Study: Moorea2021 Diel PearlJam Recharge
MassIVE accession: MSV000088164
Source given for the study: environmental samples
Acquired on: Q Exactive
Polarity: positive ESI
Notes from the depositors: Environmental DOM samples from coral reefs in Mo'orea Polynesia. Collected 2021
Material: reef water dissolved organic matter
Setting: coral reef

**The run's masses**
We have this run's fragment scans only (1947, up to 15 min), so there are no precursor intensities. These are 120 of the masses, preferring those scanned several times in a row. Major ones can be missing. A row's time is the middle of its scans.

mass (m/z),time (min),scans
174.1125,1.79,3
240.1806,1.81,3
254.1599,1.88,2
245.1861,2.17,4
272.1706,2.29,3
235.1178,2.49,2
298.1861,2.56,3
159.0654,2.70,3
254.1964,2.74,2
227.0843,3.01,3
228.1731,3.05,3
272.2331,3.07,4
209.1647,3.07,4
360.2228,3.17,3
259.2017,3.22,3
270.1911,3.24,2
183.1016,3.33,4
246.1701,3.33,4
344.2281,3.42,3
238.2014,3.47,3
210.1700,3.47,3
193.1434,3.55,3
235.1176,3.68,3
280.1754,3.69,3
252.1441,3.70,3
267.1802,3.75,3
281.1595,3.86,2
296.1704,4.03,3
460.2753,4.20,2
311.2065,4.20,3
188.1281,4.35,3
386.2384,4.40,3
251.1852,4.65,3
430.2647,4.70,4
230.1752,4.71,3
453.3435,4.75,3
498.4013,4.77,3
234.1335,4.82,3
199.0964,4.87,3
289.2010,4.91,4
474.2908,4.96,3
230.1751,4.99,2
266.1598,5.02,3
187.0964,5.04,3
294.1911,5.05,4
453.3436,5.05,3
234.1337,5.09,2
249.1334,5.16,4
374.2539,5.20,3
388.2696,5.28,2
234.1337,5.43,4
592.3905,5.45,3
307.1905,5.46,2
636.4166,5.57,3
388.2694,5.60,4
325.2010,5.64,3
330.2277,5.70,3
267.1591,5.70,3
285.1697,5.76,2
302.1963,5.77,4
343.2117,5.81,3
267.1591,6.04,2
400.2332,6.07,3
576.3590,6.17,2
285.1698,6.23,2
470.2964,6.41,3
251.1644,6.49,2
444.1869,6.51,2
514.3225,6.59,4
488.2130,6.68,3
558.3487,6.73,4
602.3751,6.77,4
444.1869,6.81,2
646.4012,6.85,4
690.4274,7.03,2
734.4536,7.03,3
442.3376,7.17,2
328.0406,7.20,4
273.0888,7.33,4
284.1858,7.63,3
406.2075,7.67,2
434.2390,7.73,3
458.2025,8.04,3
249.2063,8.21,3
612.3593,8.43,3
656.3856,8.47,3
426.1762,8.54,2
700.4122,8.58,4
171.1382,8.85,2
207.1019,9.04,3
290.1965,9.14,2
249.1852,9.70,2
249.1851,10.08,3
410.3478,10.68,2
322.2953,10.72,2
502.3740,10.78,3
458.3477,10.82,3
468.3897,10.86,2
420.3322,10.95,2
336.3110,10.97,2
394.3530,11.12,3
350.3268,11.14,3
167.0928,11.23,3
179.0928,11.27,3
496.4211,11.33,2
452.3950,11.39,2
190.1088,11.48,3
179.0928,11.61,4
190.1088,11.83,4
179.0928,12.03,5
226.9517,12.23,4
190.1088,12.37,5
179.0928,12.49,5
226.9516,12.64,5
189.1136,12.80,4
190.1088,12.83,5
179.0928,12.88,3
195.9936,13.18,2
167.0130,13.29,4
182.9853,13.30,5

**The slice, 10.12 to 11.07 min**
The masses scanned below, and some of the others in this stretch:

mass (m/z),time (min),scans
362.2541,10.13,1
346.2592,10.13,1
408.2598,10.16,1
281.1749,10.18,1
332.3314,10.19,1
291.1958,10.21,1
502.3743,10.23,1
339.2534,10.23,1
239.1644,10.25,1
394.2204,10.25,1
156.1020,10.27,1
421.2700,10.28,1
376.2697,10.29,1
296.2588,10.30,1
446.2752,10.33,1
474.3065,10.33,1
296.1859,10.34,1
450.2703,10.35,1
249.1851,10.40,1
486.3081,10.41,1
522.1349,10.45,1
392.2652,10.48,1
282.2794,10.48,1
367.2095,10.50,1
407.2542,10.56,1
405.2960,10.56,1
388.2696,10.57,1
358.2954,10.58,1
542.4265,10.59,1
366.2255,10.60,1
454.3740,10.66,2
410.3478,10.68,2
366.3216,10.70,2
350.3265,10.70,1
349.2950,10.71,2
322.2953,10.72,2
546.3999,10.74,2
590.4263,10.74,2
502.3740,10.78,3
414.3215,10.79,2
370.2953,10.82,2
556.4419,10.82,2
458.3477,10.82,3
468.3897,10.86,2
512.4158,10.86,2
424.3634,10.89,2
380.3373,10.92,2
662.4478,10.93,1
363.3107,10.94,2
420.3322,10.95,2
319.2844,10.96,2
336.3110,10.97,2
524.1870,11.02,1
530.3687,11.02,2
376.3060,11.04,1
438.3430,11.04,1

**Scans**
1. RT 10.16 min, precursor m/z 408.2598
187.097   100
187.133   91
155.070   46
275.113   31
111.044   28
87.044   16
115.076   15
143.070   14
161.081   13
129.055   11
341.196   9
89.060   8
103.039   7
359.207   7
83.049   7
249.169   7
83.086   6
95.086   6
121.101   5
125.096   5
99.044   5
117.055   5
C19H38NO8+; most likely C19H34O8 as [M+NH4]+. No structure assigned.
Assigned peaks:
- 83.049 C5H7O+
- 83.086 C6H11+
- 87.044 C4H7O2+
- 89.060 C4H9O2+
- 95.086 C7H11+
- 99.044 C5H7O2+
- 103.039 C4H7O3+
- 111.044 C6H7O2+
- 115.076 C6H11O2+
- 117.055 C5H9O3+
- 121.101 C9H13+
- 125.096 C8H13O+
- 129.055 C6H9O3+
- 143.070 C7H11O3+
- 155.070 C8H11O3+
- 161.081 C7H13O4+
- 187.097 C9H15O4+
- 187.133 C10H19O3+
- 249.169 C12H25O5+ (C7H13NO3 lost)
- 341.196 C18H29O6+
- 359.207 C18H31O7+

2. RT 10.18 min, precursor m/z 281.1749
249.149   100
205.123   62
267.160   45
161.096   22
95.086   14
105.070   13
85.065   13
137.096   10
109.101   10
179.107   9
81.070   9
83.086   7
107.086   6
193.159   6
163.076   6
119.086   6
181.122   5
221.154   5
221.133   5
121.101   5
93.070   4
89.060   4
C16H25O4+; most likely C16H24O4 as [M+H]+. No structure assigned.
Assigned peaks:
- 81.070 C6H9+
- 83.086 C6H11+ (C10H14O4 lost)
- 85.065 C5H9O+ (C11H16O3 lost)
- 93.070 C7H9+ (C9H16O4 lost)
- 95.086 C7H11+ (C9H14O4 lost)
- 105.070 C8H9+ (C8H16O4 lost)
- 107.086 C8H11+ (C8H14O4 lost)
- 109.101 C8H13+ (C8H12O4 lost)
- 119.086 C9H11+ (C7H14O4 lost)
- 121.101 C9H13+ (C7H12O4 lost)
- 137.096 C9H13O+ (C7H12O3 lost)
- 161.096 C11H13O+ (C5H12O3 lost)
- 163.076 C10H11O2+ (C6H14O2 lost)
- 179.107 C11H15O2+ (C5H10O2 lost)
- 181.122 C11H17O2+ (C5H8O2 lost)
- 193.159 C13H21O+ (C3H4O3 lost)
- 205.123 C13H17O2+ (C3H8O2 lost)
- 221.154 C14H21O2+ (C2H4O2 lost)
- 249.149 C15H21O3+ (CH4O lost)
- 267.160 C15H23O4+ (CH2 lost)

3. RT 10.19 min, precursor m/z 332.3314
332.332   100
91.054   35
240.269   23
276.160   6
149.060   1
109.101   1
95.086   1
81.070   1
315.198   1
[M]+ of C23H42N: Benzyl-dimethyl-tetradecylammonium, CCCCCCCCCCCCCC[N+](C)(C)Cc1ccccc1, or an isomer much like it. Class: Benzene and substituted derivatives.
Assigned peaks:
- 91.054 C7H7+
- 240.269 C16H34N+ (C7H8 lost)
- 332.332 precursor

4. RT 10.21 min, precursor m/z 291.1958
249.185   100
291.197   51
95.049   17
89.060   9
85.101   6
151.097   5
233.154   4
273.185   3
The ion is C18H27O3+.
Assigned peaks:
- 85.101 C6H13+
- 95.049 C6H7O+ (C12H20O2 lost)
- 249.185 C16H25O2+ (C2H2O lost)
- 291.197 precursor

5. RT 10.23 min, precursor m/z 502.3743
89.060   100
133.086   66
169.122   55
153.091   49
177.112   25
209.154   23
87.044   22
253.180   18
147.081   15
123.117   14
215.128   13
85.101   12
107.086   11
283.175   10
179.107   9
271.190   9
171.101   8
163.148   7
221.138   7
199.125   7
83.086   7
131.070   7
C27H52NO7+; most likely C27H48O7 as [M+NH4]+. No structure assigned.
Assigned peaks:
- 83.086 C6H11+
- 85.101 C6H13+
- 87.044 C4H7O2+
- 107.086 C8H11+
- 123.117 C9H15+
- 131.070 C6H11O3+
- 147.081 C10H11O+
- 153.091 C9H13O2+
- 163.148 C12H19+
- 169.122 C10H17O2+
- 171.101 C9H15O3+
- 179.107 C11H15O2+
- 209.154 C13H21O2+
- 215.128 C11H19O4+
- 253.180 C15H25O3+
- 271.190 C15H27O4+
- 283.175 C12H27O7+

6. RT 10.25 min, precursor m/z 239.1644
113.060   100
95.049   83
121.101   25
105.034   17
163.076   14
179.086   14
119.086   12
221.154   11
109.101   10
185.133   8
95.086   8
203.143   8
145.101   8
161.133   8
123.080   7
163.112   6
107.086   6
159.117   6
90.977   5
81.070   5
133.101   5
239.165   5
The ion is C14H23O3+.
Assigned peaks:
- 81.070 C6H9+ (C8H14O3 lost)
- 95.049 C6H7O+ (C8H16O2 lost)
- 95.086 C7H11+ (C7H12O3 lost)
- 105.034 C7H5O+
- 107.086 C8H11+ (C6H12O3 lost)
- 109.101 C8H13+ (C6H10O3 lost)
- 113.060 C6H9O2+ (C8H14O lost)
- 119.086 C9H11+ (C5H12O3 lost)
- 121.101 C9H13+ (C5H10O3 lost)
- 123.080 C8H11O+ (C6H12O2 lost)
- 133.101 C10H13+ (C4H10O3 lost)
- 145.101 C11H13+
- 159.117 C12H15+
- 161.133 C12H17+ (C2H6O3 lost)
- 163.112 C11H15O+ (C3H8O2 lost)
- 185.133 C14H17+ (3 H2O lost)
- 203.143 C14H19O+ (2 H2O lost)
- 221.154 C14H21O2+ (H2O lost)
- 239.165 precursor

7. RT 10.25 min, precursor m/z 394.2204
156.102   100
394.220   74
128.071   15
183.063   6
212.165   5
Fragments with one fitting formula: 156.102 C8H14NO2+, 128.071 C6H10NO2+. Ranked ion formulas (unconfirmed): C19H33NNaO6+, score 0.20. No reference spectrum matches.

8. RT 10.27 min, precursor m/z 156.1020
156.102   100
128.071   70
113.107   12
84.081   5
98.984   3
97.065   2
The ion is C8H14NO2+.
Assigned peaks:
- 84.081 C5H10N+ (C3H4O2 lost)
- 128.071 C6H10NO2+ (C2H4 lost)
- 156.102 precursor

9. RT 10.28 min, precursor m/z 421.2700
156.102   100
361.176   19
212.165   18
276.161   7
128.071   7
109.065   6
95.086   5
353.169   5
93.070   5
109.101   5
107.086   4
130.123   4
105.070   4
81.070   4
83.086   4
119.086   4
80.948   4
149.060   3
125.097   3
C23H37N2O5+; most likely C23H36N2O5 as [M+H]+. No structure assigned.
Possible structures for C23H36N2O5 [M+H]+ (probability):
- COC(=O)C1C2CCC(C2)N1C(=O)C(NC(=O)OC(C)(C)C)C12CCC(CC1)CC2, p=0.38
- COC(=O)C1CCN(CC(O)COc2cccc(CN(C)C3CCOCC3)c2)CC1, p=0.03
- other, p=0.59
Assigned peaks:
- 81.070 C6H9+
- 93.070 C7H9+
- 95.086 C7H11+
- 105.070 C8H9+
- 107.086 C8H11+
- 109.065 C7H9O+
- 109.101 C8H13+
- 128.071 C6H10NO2+
- 130.123 C7H16NO+
- 156.102 C8H14NO2+
- 212.165 C12H22NO2+

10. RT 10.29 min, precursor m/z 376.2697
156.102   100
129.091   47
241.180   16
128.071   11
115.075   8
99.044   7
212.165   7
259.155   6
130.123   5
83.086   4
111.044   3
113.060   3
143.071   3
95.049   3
The ion is C19H38NO6+.
Assigned peaks:
- 83.086 C6H11+
- 99.044 C5H7O2+
- 115.075 C6H11O2+
- 129.091 C7H13O2+
- 156.102 C8H14NO2+
- 212.165 C12H22NO2+ (C7H16O4 lost)
- 241.180 C14H25O3+ (C5H13NO3 lost)
- 259.155 C13H23O5+ (C6H15NO lost)

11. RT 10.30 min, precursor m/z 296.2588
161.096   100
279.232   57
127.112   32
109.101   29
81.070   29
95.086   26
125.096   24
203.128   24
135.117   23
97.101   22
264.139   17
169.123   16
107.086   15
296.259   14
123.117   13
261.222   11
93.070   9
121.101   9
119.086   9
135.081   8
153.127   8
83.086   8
The ion is C18H34NO2+.
Assigned peaks:
- 81.070 C6H9+
- 83.086 C6H11+
- 93.070 C7H9+
- 95.086 C7H11+
- 97.101 C7H13+ (C11H21NO2 lost)
- 107.086 C8H11+ (C10H23NO2 lost)
- 109.101 C8H13+ (C10H21NO2 lost)
- 119.086 C9H11+
- 121.101 C9H13+ (C9H21NO2 lost)
- 123.117 C9H15+ (C9H19NO2 lost)
- 125.096 C8H13O+ (C10H21NO lost)
- 127.112 C8H15O+ (C10H19NO lost)
- 135.081 C9H11O+
- 135.117 C10H15+ (C8H19NO2 lost)
- 153.127 C10H17O+ (C8H17NO lost)
- 161.096 C11H13O+
- 169.123 C10H17O2+ (C8H17N lost)
- 261.222 C18H29O+ (H2O + NH3 lost)
- 279.232 C18H31O2+ (NH3 lost)
- 296.259 precursor

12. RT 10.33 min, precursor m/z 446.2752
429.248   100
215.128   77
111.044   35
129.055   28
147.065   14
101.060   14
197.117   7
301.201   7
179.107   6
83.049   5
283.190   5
The ion is C22H40NO8+.
Assigned peaks:
- 83.049 C5H7O+
- 101.060 C5H9O2+
- 111.044 C6H7O2+
- 129.055 C6H9O3+
- 147.065 C6H11O4+
- 179.107 C11H15O2+
- 197.117 C11H17O3+
- 215.128 C11H19O4+
- 283.190 C16H27O4+ (C6H13NO4 lost)
- 301.201 C16H29O5+ (C6H11NO3 lost)
- 429.248 C22H37O8+ (NH3 lost)

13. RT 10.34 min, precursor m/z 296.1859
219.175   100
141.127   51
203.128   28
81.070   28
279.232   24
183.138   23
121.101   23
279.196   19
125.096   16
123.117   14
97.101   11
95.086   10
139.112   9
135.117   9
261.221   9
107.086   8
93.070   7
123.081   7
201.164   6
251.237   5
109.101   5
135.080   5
The ion is C16H26NO4+.
Possible structures for C16H22O4 [M+NH4]+ (probability):
- 10-oxo-10-phenoxydecanoic acid, O=C(O)CCCCCCCCC(=O)Oc1ccccc1, p=0.27
- bis(prop-1-ynyl) decanedioate, CC#COC(=O)CCCCCCCCC(=O)OC#CC, p=0.06
- other, p=0.67
Assigned peaks:
- 81.070 C6H9+
- 93.070 C7H9+
- 95.086 C7H11+
- 97.101 C7H13+ (C9H13NO4 lost)
- 107.086 C8H11+ (C8H15NO4 lost)
- 109.101 C8H13+ (C8H13NO4 lost)
- 121.101 C9H13+ (C7H13NO4 lost)
- 123.081 C8H11O+ (C8H15NO3 lost)
- 123.117 C9H15+ (C7H11NO4 lost)
- 125.096 C8H13O+ (C8H13NO3 lost)
- 135.080 C9H11O+ (C7H15NO3 lost)
- 135.117 C10H15+ (C6H11NO4 lost)
- 139.112 C9H15O+ (C7H11NO3 lost)
- 141.127 C9H17O+ (C7H9NO3 lost)
- 183.138 C11H19O2+ (C5H7NO2 lost)
- 201.164 C15H21+ (CH5NO4 lost)
- 203.128 C10H19O4+ (C6H7N lost)
- 219.175 C15H23O+ (CH3NO3 lost)

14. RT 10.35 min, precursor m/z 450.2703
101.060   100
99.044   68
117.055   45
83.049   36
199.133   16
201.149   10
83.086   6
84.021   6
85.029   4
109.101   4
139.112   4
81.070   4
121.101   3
Best ion formula, uncertain: C21H40NO9+.
Assigned peaks:
- 83.049 C5H7O+
- 83.086 C6H11+
- 85.029 C4H5O2+
- 99.044 C5H7O2+
- 101.060 C5H9O2+
- 117.055 C5H9O3+
- 199.133 C11H19O3+
- 201.149 C11H21O3+

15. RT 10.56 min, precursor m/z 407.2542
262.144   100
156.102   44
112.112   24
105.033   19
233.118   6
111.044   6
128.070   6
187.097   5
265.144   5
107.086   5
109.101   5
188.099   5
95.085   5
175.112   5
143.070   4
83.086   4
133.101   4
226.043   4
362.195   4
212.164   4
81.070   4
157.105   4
Best ion formula, uncertain: C22H35N2O5+.
Assigned peaks:
- 83.086 C6H11+
- 95.085 C7H11+
- 105.033 C7H5O+
- 107.086 C8H11+
- 109.101 C8H13+
- 111.044 C6H7O2+
- 112.112 C7H14N+
- 128.070 C6H10NO2+
- 133.101 C10H13+
- 143.070 C7H11O3+
- 156.102 C8H14NO2+
- 175.112 C12H15O+
- 187.097 C9H15O4+
- 233.118 C14H17O3+ (C8H18N2O2 lost)
- 262.144 C15H20NO3+ (C7H15NO2 lost)
- 265.144 C15H21O4+ (C7H14N2O lost)

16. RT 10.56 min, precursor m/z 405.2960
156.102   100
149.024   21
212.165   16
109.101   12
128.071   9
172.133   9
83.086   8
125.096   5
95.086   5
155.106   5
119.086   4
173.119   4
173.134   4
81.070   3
Fragments with one fitting formula: 172.133 C9H18NO2+, 156.102 C8H14NO2+, 128.071 C6H10NO2+, 125.096 C8H13O+, 109.101 C8H13+, 95.086 C7H11+, 83.086 C6H11+. Ranked ion formulas (unconfirmed): C20H41N2O6+, score 0.50. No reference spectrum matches.

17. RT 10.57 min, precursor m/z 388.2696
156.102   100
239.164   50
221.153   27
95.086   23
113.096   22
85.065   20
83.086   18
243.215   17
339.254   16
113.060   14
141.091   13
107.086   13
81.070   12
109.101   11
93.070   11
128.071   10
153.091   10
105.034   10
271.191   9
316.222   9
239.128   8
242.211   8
Best ion formula, uncertain: C20H38NO6+.
Assigned peaks:
- 81.070 C6H9+
- 83.086 C6H11+
- 85.065 C5H9O+
- 93.070 C7H9+
- 95.086 C7H11+
- 105.034 C7H5O+
- 107.086 C8H11+
- 109.101 C8H13+
- 113.060 C6H9O2+
- 113.096 C7H13O+
- 141.091 C8H13O2+
- 153.091 C9H13O2+
- 156.102 C8H14NO2+
- 239.164 C14H23O3+ (C6H15NO3 lost)
- 242.211 C14H28NO2+ (C6H10O4 lost)
- 271.191 C15H27O4+ (C5H11NO2 lost)

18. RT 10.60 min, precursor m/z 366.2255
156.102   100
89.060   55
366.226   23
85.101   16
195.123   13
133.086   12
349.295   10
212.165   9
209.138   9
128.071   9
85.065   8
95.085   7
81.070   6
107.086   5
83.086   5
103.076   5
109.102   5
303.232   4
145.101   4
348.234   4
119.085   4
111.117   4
Fragments with one fitting formula: 156.102 C8H14NO2+, 133.086 C6H13O3+, 128.071 C6H10NO2+, 107.086 C8H11+, 95.085 C7H11+, 89.060 C4H9O2+, 85.101 C6H13+, 85.065 C5H9O+, 83.086 C6H11+, 81.070 C6H9+. Possible markers: 89.060 (polyethylene glycol unit). No formula scored well. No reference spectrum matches.

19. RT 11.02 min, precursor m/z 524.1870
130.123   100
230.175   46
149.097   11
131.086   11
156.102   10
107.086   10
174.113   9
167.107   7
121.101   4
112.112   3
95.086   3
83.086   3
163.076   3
Fragments with one fitting formula: 174.113 C8H16NO3+, 167.107 C10H15O2+, 156.102 C8H14NO2+, 149.097 C10H13O+, 131.086 C10H11+, 130.123 C7H16NO+, 107.086 C8H11+. Ranked ion formulas (unconfirmed): C35H26NO4+, score 0.39; C23H30N3O11+, score 0.23. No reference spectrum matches.

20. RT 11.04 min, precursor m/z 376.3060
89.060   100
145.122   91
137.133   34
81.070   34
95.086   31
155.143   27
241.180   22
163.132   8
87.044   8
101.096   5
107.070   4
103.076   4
Best ion formula, uncertain: C20H42NO5+.
Assigned peaks:
- 81.070 C6H9+
- 87.044 C4H7O2+
- 95.086 C7H11+
- 101.096 C6H13O+
- 107.070 C4H11O3+
- 137.133 C10H17+
- 145.122 C8H17O2+
- 155.143 C10H19O+
- 163.132 C8H19O3+

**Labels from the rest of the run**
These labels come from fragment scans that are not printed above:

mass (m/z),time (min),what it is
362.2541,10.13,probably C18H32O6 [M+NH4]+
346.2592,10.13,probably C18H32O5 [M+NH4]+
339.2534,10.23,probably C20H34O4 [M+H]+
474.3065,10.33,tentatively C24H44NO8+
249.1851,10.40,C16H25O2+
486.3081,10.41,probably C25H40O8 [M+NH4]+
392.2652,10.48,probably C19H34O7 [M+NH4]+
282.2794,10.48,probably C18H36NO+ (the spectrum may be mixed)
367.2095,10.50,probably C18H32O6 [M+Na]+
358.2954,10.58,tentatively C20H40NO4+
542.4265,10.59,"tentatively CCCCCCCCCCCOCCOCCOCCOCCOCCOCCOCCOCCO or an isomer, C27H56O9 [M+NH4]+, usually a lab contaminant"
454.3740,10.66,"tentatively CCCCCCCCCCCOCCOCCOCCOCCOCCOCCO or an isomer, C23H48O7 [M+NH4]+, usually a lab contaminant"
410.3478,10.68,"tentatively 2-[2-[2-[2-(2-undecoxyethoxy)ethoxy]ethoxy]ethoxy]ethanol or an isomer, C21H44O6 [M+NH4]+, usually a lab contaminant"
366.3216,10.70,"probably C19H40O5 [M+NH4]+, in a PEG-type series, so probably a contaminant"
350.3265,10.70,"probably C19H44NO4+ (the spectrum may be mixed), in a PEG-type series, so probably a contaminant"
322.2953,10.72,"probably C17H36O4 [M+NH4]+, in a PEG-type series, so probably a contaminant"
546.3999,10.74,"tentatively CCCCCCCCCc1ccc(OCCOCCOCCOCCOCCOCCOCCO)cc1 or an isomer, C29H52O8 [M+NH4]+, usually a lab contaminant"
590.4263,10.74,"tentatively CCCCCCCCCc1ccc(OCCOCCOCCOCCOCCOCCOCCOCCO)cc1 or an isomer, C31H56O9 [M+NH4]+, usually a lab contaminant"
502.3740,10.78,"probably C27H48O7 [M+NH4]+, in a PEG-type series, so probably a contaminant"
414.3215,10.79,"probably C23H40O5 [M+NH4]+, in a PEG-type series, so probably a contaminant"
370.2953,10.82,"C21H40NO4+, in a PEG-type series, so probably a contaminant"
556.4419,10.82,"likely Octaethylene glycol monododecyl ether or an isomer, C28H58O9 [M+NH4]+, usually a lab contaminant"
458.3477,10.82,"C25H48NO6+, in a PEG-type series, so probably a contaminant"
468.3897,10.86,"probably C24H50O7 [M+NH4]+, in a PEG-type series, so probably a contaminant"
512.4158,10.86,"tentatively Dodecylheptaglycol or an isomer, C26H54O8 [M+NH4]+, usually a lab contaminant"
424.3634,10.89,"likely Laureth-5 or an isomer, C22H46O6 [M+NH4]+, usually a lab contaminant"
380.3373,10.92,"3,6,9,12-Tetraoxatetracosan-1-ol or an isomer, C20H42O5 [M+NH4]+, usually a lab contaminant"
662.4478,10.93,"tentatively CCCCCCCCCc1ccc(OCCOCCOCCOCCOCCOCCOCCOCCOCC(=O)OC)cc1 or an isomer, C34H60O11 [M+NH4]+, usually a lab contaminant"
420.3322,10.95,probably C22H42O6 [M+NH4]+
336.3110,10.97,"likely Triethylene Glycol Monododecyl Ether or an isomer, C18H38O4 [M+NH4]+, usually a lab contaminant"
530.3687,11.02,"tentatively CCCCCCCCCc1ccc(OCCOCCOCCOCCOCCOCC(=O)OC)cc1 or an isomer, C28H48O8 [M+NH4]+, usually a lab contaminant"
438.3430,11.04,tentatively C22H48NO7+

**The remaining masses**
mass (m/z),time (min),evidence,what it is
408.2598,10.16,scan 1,probably C19H34O8 [M+NH4]+
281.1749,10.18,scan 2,probably C16H24O4 [M+H]+
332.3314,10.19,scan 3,"Benzyl-dimethyl-tetradecylammonium or an isomer, C23H42N [M]+, usually a lab contaminant"
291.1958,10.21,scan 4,C18H27O3+
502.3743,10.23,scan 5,"probably C27H48O7 [M+NH4]+, in a PEG-type series, so probably a contaminant"
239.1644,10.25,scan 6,C14H23O3+
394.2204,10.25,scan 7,unlabelled
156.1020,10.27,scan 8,C8H14NO2+
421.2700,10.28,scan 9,probably C23H36N2O5 [M+H]+
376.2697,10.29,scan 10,C19H38NO6+
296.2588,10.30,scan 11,C18H34NO2+
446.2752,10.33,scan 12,C22H40NO8+
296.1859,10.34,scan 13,C16H26NO4+
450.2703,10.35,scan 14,tentatively C21H40NO9+
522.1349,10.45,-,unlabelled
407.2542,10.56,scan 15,tentatively C22H35N2O5+
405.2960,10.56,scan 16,unlabelled
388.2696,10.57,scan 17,tentatively C20H38NO6+
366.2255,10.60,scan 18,unlabelled
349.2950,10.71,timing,"probably [M+H]+ of the molecule that gives 366.3216 (C19H40O5), in a PEG-type series, so probably a contaminant"
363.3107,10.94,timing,"probably [M+H]+ of the molecule that gives 380.3373 (3,6,9,12-Tetraoxatetracosan-1-ol or an isomer), usually a lab contaminant"
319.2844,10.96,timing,"probably [M+H]+ of the molecule that gives 336.3110 (likely Triethylene Glycol Monododecyl Ether or an isomer), usually a lab contaminant"
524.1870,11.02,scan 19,unlabelled
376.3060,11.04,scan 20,tentatively C20H42NO5+

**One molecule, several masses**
- At 10.70 min, 2 masses probably come from one molecule, C19H40O5, in a PEG-type series, so probably a contaminant: 366.3216 [M+NH4]+ and 349.2950 [M+H]+.
- At 10.92 min, 2 masses probably come from one molecule, 3,6,9,12-Tetraoxatetracosan-1-ol or an isomer (C20H42O5), usually a lab contaminant: 380.3373 [M+NH4]+ and 363.3107 [M+H]+.
- At 10.97 min, 2 masses probably come from one molecule, likely Triethylene Glycol Monododecyl Ether or an isomer (C18H38O4), usually a lab contaminant: 336.3110 [M+NH4]+ and 319.2844 [M+H]+.